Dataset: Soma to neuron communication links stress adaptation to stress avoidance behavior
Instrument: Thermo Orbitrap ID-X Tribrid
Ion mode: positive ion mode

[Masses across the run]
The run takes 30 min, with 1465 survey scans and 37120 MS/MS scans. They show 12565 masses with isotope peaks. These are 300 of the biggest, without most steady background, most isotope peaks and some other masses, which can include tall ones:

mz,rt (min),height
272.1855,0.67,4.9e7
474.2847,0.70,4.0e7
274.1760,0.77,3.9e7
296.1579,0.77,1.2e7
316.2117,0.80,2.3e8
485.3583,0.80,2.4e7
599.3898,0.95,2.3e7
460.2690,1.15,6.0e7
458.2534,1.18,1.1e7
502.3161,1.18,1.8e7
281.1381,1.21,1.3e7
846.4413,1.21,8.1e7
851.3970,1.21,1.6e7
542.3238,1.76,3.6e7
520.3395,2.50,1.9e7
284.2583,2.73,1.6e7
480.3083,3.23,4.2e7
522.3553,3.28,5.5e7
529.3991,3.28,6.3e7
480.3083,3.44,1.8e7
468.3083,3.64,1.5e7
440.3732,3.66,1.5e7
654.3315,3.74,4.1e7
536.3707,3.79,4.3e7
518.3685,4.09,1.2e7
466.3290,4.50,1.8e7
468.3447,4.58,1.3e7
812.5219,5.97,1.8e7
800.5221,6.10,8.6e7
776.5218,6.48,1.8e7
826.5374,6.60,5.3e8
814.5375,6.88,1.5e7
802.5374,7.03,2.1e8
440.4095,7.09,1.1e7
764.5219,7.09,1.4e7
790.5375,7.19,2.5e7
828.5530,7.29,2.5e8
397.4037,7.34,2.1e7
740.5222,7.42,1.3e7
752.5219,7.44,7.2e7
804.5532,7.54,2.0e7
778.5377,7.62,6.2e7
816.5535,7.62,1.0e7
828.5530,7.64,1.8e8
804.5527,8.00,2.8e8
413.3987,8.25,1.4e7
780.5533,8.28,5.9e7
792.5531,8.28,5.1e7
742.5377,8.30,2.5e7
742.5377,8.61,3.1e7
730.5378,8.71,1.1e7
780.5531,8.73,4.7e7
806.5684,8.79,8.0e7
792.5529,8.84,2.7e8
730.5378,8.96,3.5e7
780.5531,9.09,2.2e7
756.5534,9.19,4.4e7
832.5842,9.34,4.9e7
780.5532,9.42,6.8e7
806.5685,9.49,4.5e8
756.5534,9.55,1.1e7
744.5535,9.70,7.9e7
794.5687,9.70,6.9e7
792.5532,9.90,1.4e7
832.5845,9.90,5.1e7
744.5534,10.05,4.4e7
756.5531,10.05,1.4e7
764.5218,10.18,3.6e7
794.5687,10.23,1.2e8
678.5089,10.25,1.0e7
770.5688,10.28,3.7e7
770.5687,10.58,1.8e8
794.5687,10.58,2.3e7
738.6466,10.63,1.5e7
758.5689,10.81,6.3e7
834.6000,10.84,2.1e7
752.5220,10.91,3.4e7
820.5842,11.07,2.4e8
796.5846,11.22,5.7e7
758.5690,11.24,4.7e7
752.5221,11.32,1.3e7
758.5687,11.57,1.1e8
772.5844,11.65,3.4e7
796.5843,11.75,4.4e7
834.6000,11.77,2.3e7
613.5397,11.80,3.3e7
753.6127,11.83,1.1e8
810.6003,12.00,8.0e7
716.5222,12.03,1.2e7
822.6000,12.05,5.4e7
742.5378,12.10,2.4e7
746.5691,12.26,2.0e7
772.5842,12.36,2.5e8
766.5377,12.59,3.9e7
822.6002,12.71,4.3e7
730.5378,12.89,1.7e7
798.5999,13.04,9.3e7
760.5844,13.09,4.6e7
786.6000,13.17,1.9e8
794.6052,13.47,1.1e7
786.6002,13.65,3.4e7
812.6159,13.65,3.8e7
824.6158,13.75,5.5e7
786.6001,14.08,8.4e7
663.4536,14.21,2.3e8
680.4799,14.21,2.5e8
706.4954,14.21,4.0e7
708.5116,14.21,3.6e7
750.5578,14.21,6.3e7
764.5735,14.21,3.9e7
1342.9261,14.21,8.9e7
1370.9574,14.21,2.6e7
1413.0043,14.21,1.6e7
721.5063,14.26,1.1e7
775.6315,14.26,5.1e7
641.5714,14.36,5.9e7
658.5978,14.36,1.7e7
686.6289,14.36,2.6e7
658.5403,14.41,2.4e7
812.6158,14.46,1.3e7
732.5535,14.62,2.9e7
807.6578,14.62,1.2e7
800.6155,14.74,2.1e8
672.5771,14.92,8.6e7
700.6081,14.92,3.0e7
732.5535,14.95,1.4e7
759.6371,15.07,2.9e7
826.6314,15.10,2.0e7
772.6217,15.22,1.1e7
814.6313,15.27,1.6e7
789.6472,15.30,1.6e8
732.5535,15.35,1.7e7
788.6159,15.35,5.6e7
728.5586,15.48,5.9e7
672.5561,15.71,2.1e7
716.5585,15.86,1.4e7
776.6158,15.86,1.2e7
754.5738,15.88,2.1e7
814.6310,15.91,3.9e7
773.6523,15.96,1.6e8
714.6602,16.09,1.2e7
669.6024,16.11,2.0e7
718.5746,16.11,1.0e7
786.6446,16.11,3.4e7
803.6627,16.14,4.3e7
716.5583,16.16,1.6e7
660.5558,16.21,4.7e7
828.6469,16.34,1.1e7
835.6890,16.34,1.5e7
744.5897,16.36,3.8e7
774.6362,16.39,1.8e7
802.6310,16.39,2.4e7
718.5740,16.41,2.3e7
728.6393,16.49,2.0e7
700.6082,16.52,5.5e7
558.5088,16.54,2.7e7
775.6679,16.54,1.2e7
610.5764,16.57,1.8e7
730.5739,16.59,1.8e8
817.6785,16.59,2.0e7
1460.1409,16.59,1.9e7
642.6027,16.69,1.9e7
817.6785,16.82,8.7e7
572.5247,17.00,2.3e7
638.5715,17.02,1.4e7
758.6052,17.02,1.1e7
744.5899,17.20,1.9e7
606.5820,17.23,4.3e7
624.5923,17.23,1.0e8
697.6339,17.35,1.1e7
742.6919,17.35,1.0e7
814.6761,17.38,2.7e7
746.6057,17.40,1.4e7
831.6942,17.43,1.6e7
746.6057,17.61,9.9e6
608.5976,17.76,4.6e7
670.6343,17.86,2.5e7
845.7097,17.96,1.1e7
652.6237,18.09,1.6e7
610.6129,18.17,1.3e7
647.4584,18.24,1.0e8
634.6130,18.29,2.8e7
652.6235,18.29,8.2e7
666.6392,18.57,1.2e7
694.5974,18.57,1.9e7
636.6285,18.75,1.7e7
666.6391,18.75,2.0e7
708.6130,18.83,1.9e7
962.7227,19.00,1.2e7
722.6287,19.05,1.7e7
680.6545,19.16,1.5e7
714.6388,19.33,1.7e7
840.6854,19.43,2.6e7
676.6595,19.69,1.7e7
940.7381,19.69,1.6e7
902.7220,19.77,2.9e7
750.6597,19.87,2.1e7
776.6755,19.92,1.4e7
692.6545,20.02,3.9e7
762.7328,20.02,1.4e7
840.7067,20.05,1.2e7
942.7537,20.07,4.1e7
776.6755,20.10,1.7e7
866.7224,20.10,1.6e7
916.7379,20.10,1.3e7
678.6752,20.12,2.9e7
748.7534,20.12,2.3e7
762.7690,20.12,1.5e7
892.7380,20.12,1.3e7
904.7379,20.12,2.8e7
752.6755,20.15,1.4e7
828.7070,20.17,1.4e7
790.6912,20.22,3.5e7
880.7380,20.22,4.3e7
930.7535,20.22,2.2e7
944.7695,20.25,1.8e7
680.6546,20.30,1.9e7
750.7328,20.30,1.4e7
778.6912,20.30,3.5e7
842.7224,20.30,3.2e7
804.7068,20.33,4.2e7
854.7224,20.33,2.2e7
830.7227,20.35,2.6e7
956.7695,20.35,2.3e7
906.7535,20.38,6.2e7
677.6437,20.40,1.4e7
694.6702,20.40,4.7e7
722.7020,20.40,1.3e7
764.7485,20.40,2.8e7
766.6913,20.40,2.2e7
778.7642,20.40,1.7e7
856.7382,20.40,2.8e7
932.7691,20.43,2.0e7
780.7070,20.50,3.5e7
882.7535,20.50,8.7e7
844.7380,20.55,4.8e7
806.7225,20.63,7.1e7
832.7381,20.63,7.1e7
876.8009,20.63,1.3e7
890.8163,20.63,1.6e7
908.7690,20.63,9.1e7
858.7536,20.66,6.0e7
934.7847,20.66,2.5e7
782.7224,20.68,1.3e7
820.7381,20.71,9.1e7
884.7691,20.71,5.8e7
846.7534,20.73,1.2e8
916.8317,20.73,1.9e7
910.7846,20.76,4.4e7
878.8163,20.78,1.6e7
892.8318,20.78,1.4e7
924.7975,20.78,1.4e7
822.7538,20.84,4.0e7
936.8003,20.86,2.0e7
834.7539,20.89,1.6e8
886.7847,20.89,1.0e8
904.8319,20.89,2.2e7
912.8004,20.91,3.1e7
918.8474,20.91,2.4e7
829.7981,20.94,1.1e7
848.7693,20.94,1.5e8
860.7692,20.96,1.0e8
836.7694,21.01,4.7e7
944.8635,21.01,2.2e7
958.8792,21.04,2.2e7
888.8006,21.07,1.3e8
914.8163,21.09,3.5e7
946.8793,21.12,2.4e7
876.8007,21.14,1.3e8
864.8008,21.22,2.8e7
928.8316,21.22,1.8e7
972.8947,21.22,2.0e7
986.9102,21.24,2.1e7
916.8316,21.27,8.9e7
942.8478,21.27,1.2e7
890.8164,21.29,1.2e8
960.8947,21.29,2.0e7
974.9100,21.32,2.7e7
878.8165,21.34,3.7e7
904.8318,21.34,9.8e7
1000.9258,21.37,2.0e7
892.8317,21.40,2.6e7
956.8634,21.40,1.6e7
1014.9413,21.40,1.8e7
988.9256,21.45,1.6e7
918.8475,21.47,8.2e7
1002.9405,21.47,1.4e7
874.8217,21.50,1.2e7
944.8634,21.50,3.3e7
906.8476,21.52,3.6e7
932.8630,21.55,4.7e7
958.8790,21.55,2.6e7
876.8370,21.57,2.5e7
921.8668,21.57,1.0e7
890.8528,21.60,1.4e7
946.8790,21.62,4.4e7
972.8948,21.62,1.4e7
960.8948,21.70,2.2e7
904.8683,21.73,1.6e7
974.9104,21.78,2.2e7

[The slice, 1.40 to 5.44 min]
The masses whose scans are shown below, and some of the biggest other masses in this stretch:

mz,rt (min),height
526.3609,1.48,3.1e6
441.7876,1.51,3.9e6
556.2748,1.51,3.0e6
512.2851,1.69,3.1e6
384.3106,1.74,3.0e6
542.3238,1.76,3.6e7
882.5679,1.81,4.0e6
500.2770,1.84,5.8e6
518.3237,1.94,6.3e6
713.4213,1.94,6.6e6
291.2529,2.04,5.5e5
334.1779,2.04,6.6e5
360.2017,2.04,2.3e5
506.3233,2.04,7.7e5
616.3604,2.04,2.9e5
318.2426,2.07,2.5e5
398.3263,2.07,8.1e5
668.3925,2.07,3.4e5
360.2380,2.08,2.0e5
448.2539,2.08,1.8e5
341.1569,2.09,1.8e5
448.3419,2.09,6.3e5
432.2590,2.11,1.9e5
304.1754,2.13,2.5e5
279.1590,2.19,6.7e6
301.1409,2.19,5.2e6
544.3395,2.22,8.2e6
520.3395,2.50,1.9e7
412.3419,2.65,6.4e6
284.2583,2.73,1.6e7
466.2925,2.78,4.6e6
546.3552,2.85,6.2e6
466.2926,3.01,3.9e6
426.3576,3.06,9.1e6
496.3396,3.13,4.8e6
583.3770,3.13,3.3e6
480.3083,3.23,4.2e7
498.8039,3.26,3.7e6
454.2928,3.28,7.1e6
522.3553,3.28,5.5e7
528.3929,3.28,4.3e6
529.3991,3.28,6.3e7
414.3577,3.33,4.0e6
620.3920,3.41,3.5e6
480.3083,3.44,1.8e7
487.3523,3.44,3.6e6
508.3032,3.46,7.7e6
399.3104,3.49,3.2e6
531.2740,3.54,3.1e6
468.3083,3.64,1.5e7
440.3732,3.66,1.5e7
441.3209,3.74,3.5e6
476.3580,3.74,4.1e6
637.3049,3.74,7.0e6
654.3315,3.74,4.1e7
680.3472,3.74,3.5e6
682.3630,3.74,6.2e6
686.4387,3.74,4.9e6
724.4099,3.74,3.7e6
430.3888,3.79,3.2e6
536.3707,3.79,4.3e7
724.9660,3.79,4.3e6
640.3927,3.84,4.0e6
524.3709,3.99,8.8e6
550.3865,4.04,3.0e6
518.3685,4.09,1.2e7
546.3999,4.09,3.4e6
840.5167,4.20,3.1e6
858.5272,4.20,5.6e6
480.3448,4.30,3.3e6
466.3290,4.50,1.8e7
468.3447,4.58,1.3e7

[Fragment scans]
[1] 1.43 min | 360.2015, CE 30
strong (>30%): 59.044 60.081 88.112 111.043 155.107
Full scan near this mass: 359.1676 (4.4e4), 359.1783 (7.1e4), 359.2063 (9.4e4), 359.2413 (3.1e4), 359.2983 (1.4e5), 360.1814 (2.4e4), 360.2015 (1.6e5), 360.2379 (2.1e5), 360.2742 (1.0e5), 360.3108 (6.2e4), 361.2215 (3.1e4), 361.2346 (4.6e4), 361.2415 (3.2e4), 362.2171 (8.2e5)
Composition C17H30NO7+; not identified further. Estimated probability 0.90.
Peaks: 60.081 = C3H10N+ | 88.112 = C5H14N+ | 111.043 = C6H7O2+ | 155.107 = C9H15O2+

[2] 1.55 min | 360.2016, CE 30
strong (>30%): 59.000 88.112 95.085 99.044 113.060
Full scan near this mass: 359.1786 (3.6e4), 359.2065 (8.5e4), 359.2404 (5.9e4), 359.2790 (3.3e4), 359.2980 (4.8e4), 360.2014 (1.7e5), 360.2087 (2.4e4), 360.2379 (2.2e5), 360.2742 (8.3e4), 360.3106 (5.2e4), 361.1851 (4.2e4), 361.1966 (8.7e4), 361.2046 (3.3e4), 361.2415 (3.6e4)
Ion formula probably C17H30NO7+. This scan alone may not settle the call. Estimated probability 0.88. The spectrum may be mixed.
Peaks: 88.112 = C5H14N+ | 95.085 = C7H11+ | 99.044 = C5H7O2+ | 113.060 = C6H9O2+

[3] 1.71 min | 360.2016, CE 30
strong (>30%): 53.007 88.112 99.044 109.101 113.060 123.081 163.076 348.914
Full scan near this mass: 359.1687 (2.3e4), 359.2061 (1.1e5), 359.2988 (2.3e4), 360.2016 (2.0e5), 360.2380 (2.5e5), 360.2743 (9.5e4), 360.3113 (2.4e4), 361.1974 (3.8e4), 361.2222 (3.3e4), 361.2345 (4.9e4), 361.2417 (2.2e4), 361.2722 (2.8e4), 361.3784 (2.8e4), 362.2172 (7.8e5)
Ion formula probably C17H30NO7+. This scan alone may not settle the call. Estimated probability 0.74. The spectrum may be mixed.
Peaks: 88.112 = C5H14N+ | 99.044 = C5H7O2+ | 109.101 = C8H13+ | 113.060 = C6H9O2+ | 123.081 = C8H11O+ | 163.076 = C10H11O2+

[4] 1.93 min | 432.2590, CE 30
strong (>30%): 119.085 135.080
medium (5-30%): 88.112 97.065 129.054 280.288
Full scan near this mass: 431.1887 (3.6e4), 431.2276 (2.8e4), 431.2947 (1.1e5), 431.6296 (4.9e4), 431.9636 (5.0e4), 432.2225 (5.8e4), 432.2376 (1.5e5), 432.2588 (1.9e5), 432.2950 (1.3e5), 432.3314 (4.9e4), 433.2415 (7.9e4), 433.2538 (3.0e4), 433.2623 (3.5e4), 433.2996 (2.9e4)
Ranked ion formulas (unconfirmed): C21H38NO8+, score 0.91. Under C21H38NO8+: fragments: 135.080 C9H11O+, 129.054 C6H9O3+, 119.085 C9H11+, 97.065 C6H9O+. The spectrum may be mixed.

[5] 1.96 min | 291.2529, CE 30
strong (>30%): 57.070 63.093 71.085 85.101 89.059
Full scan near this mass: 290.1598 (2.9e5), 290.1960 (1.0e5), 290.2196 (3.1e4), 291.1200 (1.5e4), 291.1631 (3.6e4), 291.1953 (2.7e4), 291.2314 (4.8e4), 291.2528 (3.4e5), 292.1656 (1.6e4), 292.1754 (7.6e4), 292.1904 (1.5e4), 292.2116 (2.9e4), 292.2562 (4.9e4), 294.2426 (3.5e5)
Likely 2-[2-(2-decoxyethoxy)ethoxy]ethanol, CCCCCCCCCCOCCOCCOCCO or a close isomer (C16H34O4, [M+H]+). Estimated probability 0.77. Likely class: Organooxygen compounds.
Peaks: 57.070 = C4H9+ | 71.085 = C5H11+ | 85.101 = C6H13+

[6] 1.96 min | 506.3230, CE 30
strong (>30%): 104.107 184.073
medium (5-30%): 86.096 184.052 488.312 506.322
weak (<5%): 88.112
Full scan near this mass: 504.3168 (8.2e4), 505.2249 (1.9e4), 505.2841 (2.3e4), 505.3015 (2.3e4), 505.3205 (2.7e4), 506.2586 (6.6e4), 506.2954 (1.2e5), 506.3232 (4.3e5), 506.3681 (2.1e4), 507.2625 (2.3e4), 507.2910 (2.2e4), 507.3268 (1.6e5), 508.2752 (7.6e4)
lysophosphatidylcholine; LPC 17:2; C25H48NO7P; [M+H]+.
Peaks: 86.096 = C5H12N+ | 88.112 = C5H14N+ | 104.107 = C5H14NO+ | 184.073 = C5H15NO4P+ | 488.312 = C25H47NO6P+ (H2O lost) | 506.322 = C25H49NO7P+ precursor

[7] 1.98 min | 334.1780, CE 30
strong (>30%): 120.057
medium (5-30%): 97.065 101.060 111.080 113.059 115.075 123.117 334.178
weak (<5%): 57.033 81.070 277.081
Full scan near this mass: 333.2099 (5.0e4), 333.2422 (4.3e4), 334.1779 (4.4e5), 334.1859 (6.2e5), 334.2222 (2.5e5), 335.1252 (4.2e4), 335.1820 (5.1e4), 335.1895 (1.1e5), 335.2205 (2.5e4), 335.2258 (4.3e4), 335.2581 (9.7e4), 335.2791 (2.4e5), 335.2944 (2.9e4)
Ranked ion formulas (unconfirmed): C15H29NO5P+, score 0.44; C16H29ClNO4+, score 0.30. By mass alone: 123.117 C9H15+, 115.075 C6H11O2+, 113.059 C6H9O2+, 101.060 C5H9O2+, 97.065 C6H9O+. The spectrum may be mixed.

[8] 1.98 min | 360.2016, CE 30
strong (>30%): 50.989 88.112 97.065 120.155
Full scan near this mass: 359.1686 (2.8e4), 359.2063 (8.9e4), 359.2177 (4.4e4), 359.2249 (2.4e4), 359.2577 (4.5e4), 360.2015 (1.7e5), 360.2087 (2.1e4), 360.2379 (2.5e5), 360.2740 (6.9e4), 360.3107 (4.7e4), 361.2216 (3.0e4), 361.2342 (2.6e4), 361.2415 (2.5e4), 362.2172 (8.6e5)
Composition C17H30NO7+; not identified further. This ion alone may not settle the call. Estimated probability 0.93.
Peaks: 88.112 = C5H14N+ | 97.065 = C6H9O+

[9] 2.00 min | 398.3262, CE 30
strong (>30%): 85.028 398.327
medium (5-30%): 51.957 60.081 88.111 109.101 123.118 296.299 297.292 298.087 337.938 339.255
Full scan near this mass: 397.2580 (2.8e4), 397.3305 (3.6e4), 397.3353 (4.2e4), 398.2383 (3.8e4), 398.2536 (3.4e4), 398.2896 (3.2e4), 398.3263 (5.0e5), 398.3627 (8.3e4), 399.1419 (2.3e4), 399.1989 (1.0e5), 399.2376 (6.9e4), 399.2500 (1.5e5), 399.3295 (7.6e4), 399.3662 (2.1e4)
Composition C23H44NO4+; not identified further. This scan alone may not settle the call. Estimated probability 0.98.
Peaks: 60.081 = C3H10N+ | 85.028 = C4H5O2+ | 88.111 = C5H14N+ | 109.101 = C8H13+ | 398.327 = C23H44NO4+ precursor

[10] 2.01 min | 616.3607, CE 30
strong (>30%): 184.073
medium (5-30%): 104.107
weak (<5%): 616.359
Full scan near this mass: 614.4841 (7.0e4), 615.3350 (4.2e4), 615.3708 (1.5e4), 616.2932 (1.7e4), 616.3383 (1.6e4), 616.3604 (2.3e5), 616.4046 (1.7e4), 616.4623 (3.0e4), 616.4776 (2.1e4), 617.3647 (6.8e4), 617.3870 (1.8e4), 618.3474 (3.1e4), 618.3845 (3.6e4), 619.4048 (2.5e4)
Ranked ion formulas (unconfirmed): C31H55NO9P+, score 0.76. Top candidate: [M+H]+ of C31H54NO9P. Under C31H55NO9P+: assigned ions: 184.073 C5H15NO4P+, 104.107 C5H14NO+.

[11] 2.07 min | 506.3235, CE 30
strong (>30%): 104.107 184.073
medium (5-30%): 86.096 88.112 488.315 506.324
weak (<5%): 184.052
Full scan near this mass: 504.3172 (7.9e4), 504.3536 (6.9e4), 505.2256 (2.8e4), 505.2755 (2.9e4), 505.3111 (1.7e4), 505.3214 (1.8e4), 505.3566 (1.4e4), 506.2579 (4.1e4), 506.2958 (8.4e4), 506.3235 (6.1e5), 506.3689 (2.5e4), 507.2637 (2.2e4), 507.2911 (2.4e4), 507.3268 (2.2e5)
lysophosphatidylcholine; LPC 17:2; C25H48NO7P; [M+H]+.
Peaks: 86.096 = C5H12N+ | 88.112 = C5H14N+ | 104.107 = C5H14NO+ | 184.073 = C5H15NO4P+ | 506.324 = C25H49NO7P+ precursor

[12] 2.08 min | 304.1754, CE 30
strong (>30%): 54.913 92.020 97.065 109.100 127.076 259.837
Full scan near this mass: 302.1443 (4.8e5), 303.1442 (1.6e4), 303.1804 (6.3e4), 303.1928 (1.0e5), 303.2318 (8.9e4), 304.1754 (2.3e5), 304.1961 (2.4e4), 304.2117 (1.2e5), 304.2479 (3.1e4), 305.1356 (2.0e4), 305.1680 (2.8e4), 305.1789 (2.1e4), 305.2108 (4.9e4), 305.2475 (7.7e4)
Ion formula probably C14H26NO6+. This scan alone may not settle the call. Estimated probability 0.71.
Peaks: 97.065 = C6H9O+ | 109.100 = C8H13+ | 127.076 = C7H11O2+
Candidates for C14H22O6 [M+NH4]+, with the chance of each: C=C(C)C(=O)OCCOCCOCCOC(=O)C(=C)C, p=0.30 | other, p=0.70

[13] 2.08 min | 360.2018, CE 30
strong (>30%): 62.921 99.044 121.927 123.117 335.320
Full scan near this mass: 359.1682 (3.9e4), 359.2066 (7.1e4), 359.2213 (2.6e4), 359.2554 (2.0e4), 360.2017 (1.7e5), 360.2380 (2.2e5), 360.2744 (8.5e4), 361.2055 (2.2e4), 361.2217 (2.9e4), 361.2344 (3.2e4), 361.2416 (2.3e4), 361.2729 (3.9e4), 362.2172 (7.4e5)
Ion formula probably C17H30NO7+. This scan alone may not settle the call. Much of the strong signal is not assigned to this ion. The spectrum may be mixed.

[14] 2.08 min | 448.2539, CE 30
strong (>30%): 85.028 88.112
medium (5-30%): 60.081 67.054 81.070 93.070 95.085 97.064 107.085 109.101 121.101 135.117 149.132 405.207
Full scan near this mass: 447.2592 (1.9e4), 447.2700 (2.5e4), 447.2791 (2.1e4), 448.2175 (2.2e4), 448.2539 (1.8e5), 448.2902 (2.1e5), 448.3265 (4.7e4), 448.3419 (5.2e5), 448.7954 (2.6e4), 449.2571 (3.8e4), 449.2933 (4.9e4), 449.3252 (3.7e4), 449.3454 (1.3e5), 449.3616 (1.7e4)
Composition C21H38NO9+; not identified further. Estimated probability 0.98.
Peaks: 60.081 = C3H10N+ | 67.054 = C5H7+ | 81.070 = C6H9+ | 85.028 = C4H5O2+ | 88.112 = C5H14N+ | 93.070 = C7H9+ | 95.085 = C7H11+ | 97.064 = C6H9O+ | 107.085 = C8H11+ | 109.101 = C8H13+ | 121.101 = C9H13+ | 135.117 = C10H15+ | 149.132 = C11H17+

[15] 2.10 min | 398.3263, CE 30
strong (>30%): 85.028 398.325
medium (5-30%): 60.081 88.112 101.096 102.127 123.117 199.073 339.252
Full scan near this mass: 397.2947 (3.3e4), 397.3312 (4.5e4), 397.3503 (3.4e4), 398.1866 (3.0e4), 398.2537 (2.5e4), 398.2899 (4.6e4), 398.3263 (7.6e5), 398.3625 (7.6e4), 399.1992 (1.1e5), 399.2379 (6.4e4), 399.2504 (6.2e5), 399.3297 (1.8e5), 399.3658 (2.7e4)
acylcarnitine; CAR 16:1; C23H43NO4; [M+H]+.
Peaks: 60.081 = C3H10N+ | 85.028 = C4H5O2+ | 88.112 = C5H14N+ | 101.096 = C6H13O+ | 102.127 = C6H16N+ | 123.117 = C9H15+ | 339.252 = C20H35O4+ (C3H9N lost) | 398.325 = C23H44NO4+ precursor

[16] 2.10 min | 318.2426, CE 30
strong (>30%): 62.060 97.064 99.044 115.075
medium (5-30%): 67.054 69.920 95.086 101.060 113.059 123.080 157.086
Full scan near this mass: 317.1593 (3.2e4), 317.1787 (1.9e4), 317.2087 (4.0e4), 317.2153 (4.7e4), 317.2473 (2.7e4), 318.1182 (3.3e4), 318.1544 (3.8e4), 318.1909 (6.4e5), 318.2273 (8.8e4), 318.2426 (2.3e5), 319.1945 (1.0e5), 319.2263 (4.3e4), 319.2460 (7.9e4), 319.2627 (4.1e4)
Composition C20H32NO2+; not identified further. Estimated probability 0.98.
Peaks: 62.060 = C2H8NO+ | 67.054 = C5H7+ | 95.086 = C7H11+ | 97.064 = C6H9O+ | 99.044 = C5H7O2+ | 101.060 = C5H9O2+ | 113.059 = C6H9O2+ | 115.075 = C6H11O2+ | 123.080 = C8H11O+
Candidates for C20H28O2 [M+NH4]+, with the chance of each: Methandrostenolone, CC12C=CC(=O)C=C1CCC1C2CCC2(C)C1CCC2(C)O, p=0.08 | other, p=0.92

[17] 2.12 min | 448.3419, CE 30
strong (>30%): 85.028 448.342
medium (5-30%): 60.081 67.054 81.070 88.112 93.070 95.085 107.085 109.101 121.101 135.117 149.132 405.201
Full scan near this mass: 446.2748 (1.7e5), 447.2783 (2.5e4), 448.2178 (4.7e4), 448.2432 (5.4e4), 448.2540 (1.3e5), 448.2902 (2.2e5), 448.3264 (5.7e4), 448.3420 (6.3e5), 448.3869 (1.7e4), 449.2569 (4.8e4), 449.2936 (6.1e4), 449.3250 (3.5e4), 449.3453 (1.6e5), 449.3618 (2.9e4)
Composition C27H46NO4+; not identified further. Estimated probability 1.00. Likely class: Fatty Acyls.
Peaks: 60.081 = C3H10N+ | 67.054 = C5H7+ | 81.070 = C6H9+ | 85.028 = C4H5O2+ | 88.112 = C5H14N+ | 93.070 = C7H9+ | 95.085 = C7H11+ | 107.085 = C8H11+ | 109.101 = C8H13+ | 121.101 = C9H13+ | 135.117 = C10H15+ | 149.132 = C11H17+ | 448.342 = C27H46NO4+ precursor

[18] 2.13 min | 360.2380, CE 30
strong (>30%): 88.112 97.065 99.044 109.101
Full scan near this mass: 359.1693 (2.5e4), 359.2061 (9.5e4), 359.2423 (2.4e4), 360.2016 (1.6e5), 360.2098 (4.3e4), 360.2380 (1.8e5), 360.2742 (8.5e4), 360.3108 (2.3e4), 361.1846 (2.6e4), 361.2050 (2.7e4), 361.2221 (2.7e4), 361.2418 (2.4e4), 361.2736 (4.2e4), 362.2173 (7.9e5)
Ion formula probably C18H34NO6+. This scan alone may not settle the call. Estimated probability 0.88. The spectrum may be mixed.
Peaks: 88.112 = C5H14N+ | 97.065 = C6H9O+ | 99.044 = C5H7O2+ | 109.101 = C8H13+

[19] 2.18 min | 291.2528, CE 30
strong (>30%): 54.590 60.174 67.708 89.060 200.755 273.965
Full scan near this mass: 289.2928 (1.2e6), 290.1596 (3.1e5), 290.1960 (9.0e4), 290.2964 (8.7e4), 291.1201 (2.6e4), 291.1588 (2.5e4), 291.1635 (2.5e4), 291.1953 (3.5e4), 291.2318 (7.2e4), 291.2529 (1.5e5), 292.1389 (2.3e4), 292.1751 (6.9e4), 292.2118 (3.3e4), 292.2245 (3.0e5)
Composition C16H35O4+; not identified further. This scan alone may not settle the call. Much of the strong signal is not assigned to this ion. The spectrum may be mixed.

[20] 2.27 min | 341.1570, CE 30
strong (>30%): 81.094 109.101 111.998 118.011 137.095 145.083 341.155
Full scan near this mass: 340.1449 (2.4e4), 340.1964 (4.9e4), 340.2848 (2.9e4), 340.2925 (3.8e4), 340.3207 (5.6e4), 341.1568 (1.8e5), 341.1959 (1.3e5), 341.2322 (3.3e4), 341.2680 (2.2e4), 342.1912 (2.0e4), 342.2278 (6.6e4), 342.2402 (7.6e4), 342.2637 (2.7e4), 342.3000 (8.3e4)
Composition C15H26NaO7+; not identified further. This ion alone may not settle the call. The spectrum may be mixed.

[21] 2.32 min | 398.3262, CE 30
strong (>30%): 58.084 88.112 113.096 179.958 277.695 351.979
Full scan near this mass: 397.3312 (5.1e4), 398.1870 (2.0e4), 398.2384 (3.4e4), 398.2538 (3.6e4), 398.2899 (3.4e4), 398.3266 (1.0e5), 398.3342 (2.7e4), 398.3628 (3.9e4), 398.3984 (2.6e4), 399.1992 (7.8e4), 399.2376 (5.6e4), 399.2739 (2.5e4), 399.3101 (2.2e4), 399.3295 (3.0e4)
Ion formula probably C23H44NO4+. This scan alone may not settle the call. Much of the strong signal is not assigned to this ion. The spectrum may be mixed.

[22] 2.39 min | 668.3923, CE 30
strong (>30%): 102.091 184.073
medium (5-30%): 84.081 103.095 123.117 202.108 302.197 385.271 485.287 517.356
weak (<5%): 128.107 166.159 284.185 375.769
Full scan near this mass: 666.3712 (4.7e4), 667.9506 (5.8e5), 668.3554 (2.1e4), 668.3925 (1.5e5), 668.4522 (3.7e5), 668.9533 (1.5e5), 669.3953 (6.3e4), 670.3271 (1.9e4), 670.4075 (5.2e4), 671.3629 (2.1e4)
By mass alone: 123.117 C9H15+, 102.091 C5H12NO+, 84.081 C5H10N+. The spectrum may be mixed.

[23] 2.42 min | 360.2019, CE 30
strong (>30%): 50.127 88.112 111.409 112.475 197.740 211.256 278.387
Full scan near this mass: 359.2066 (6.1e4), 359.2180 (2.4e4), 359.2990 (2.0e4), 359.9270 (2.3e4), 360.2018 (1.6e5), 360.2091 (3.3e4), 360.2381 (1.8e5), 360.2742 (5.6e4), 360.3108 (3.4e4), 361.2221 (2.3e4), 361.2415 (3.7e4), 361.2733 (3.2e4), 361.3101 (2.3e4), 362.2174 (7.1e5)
Ion formula probably C17H30NO7+. This scan alone may not settle the call. Much of the strong signal is not assigned to this ion. The spectrum may be mixed.

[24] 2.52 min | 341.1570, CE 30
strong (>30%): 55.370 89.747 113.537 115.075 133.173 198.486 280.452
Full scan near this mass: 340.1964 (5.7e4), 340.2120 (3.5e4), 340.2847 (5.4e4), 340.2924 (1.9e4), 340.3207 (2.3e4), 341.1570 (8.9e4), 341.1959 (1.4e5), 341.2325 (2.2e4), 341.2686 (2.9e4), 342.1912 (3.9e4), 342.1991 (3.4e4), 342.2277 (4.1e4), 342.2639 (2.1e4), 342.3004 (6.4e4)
Ion formula probably C15H26NaO7+. This ion alone may not settle the call. Much of the strong signal is not assigned to this ion. The spectrum may be mixed.

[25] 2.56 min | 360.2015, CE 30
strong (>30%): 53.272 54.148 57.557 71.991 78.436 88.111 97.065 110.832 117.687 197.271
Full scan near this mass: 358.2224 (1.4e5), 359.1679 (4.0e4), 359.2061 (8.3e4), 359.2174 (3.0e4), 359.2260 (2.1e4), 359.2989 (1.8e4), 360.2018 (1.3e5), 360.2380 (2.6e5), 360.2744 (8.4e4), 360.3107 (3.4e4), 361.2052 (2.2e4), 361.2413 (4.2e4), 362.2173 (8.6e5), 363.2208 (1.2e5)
Ion formula probably C17H30NO7+. Much of the strong signal is not assigned to this ion. The spectrum may be mixed.

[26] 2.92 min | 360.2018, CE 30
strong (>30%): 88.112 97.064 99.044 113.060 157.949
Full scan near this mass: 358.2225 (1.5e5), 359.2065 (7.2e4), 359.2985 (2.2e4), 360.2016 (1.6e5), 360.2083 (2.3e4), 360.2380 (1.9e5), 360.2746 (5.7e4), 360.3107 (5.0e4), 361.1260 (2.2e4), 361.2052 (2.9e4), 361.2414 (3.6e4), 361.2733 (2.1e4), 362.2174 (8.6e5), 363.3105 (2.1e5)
Composition C17H30NO7+; not identified further. This ion alone may not settle the call. Estimated probability 0.92.
Peaks: 88.112 = C5H14N+ | 97.064 = C6H9O+ | 99.044 = C5H7O2+ | 113.060 = C6H9O2+

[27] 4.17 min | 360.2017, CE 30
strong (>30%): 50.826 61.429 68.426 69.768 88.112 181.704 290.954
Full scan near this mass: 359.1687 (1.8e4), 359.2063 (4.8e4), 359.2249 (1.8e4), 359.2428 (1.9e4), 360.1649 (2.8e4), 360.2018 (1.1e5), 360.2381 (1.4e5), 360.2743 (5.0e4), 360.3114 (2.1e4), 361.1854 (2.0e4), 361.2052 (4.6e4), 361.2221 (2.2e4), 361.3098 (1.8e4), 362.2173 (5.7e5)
Composition C17H30NO7+; not identified further. This ion alone may not settle the call. Much of the strong signal is not assigned to this ion. The spectrum may be mixed.

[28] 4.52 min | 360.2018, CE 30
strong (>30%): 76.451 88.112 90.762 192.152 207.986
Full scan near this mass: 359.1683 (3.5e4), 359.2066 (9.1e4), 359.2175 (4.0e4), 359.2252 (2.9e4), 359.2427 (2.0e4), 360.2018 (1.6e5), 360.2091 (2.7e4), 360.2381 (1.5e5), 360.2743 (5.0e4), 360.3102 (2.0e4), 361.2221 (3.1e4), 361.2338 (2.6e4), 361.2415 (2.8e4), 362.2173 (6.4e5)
Ion formula probably C17H30NO7+. This ion alone may not settle the call. Much of the strong signal is not assigned to this ion. The spectrum may be mixed.

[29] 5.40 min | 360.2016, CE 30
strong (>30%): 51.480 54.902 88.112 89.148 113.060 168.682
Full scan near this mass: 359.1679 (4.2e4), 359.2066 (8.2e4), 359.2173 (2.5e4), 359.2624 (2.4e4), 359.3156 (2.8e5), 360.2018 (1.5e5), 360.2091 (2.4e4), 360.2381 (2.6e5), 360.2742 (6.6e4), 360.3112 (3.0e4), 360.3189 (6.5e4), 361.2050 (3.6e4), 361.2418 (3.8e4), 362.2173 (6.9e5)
Ion formula probably C17H30NO7+. This scan alone may not settle the call. Much of the strong signal is not assigned to this ion. The spectrum may be mixed.

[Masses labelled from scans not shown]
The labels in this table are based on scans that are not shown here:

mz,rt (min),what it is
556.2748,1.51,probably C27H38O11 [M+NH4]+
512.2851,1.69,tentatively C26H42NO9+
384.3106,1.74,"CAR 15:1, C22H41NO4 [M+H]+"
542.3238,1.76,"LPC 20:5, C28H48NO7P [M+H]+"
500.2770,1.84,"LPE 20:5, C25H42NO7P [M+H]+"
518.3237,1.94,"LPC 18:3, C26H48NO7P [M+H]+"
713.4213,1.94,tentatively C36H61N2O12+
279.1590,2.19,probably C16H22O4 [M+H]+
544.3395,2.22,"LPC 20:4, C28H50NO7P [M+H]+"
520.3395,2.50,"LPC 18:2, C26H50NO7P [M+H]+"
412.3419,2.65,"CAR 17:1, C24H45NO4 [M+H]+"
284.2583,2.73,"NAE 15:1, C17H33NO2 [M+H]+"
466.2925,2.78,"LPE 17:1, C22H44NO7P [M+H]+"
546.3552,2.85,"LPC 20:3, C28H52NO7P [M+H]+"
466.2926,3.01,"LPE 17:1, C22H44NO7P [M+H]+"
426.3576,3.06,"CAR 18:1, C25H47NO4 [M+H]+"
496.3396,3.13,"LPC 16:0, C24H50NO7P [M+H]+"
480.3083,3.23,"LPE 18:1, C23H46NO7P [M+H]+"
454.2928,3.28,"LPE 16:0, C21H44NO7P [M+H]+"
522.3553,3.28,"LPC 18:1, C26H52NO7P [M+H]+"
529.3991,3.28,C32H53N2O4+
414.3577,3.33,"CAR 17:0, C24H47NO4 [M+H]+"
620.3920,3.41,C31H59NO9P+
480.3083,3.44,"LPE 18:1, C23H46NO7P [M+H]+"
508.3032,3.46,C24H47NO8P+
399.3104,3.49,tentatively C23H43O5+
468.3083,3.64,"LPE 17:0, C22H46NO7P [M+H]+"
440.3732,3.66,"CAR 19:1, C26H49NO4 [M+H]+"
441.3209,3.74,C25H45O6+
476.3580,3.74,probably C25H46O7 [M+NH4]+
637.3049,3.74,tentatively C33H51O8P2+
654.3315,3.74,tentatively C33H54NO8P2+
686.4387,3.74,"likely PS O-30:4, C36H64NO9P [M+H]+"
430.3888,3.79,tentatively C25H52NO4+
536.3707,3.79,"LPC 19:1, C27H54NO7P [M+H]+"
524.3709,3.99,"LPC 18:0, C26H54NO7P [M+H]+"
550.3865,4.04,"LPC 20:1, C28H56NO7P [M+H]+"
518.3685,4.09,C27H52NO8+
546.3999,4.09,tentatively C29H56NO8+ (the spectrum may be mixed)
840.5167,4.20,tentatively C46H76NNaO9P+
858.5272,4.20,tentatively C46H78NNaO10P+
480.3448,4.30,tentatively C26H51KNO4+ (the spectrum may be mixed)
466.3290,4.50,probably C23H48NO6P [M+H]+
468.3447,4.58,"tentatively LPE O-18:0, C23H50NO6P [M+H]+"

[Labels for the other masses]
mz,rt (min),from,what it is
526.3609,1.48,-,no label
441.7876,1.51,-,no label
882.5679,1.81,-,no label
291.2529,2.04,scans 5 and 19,"likely 2-[2-(2-decoxyethoxy)ethoxy]ethanol or an isomer, C16H34O4 [M+H]+, usually a lab contaminant"
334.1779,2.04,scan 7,no label
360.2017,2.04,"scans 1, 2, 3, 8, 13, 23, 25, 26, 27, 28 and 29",C17H30NO7+
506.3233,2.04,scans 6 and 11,"LPC 17:2, C25H48NO7P [M+H]+"
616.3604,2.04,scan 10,no label
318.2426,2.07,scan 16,C20H32NO2+
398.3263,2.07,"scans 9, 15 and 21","CAR 16:1, C23H43NO4 [M+H]+"
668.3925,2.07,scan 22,no label
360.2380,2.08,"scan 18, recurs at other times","tentatively C18H34NO6+ (the spectrum may be mixed) (perhaps background, or a peak's tail)"
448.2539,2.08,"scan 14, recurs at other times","C21H38NO9+ (perhaps background, or a peak's tail)"
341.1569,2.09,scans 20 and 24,probably C15H26NaO7+ (the spectrum may be mixed)
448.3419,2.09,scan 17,C27H46NO4+
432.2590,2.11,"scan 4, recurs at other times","no label (perhaps background, or a peak's tail)"
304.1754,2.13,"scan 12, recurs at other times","tentatively C14H26NO6+ (perhaps background, or a peak's tail)"
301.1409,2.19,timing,probably [M+Na]+ of the molecule that gives 279.1590 (C16H22O4)
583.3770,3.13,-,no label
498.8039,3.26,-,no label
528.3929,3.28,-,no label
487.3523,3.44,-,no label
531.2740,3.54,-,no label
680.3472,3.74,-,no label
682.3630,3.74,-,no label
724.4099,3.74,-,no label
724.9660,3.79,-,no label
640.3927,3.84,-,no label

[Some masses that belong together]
- At 2.19 min, 2 masses probably come from one molecule, C16H22O4: 279.1590 [M+H]+ and 301.1409 [M+Na]+.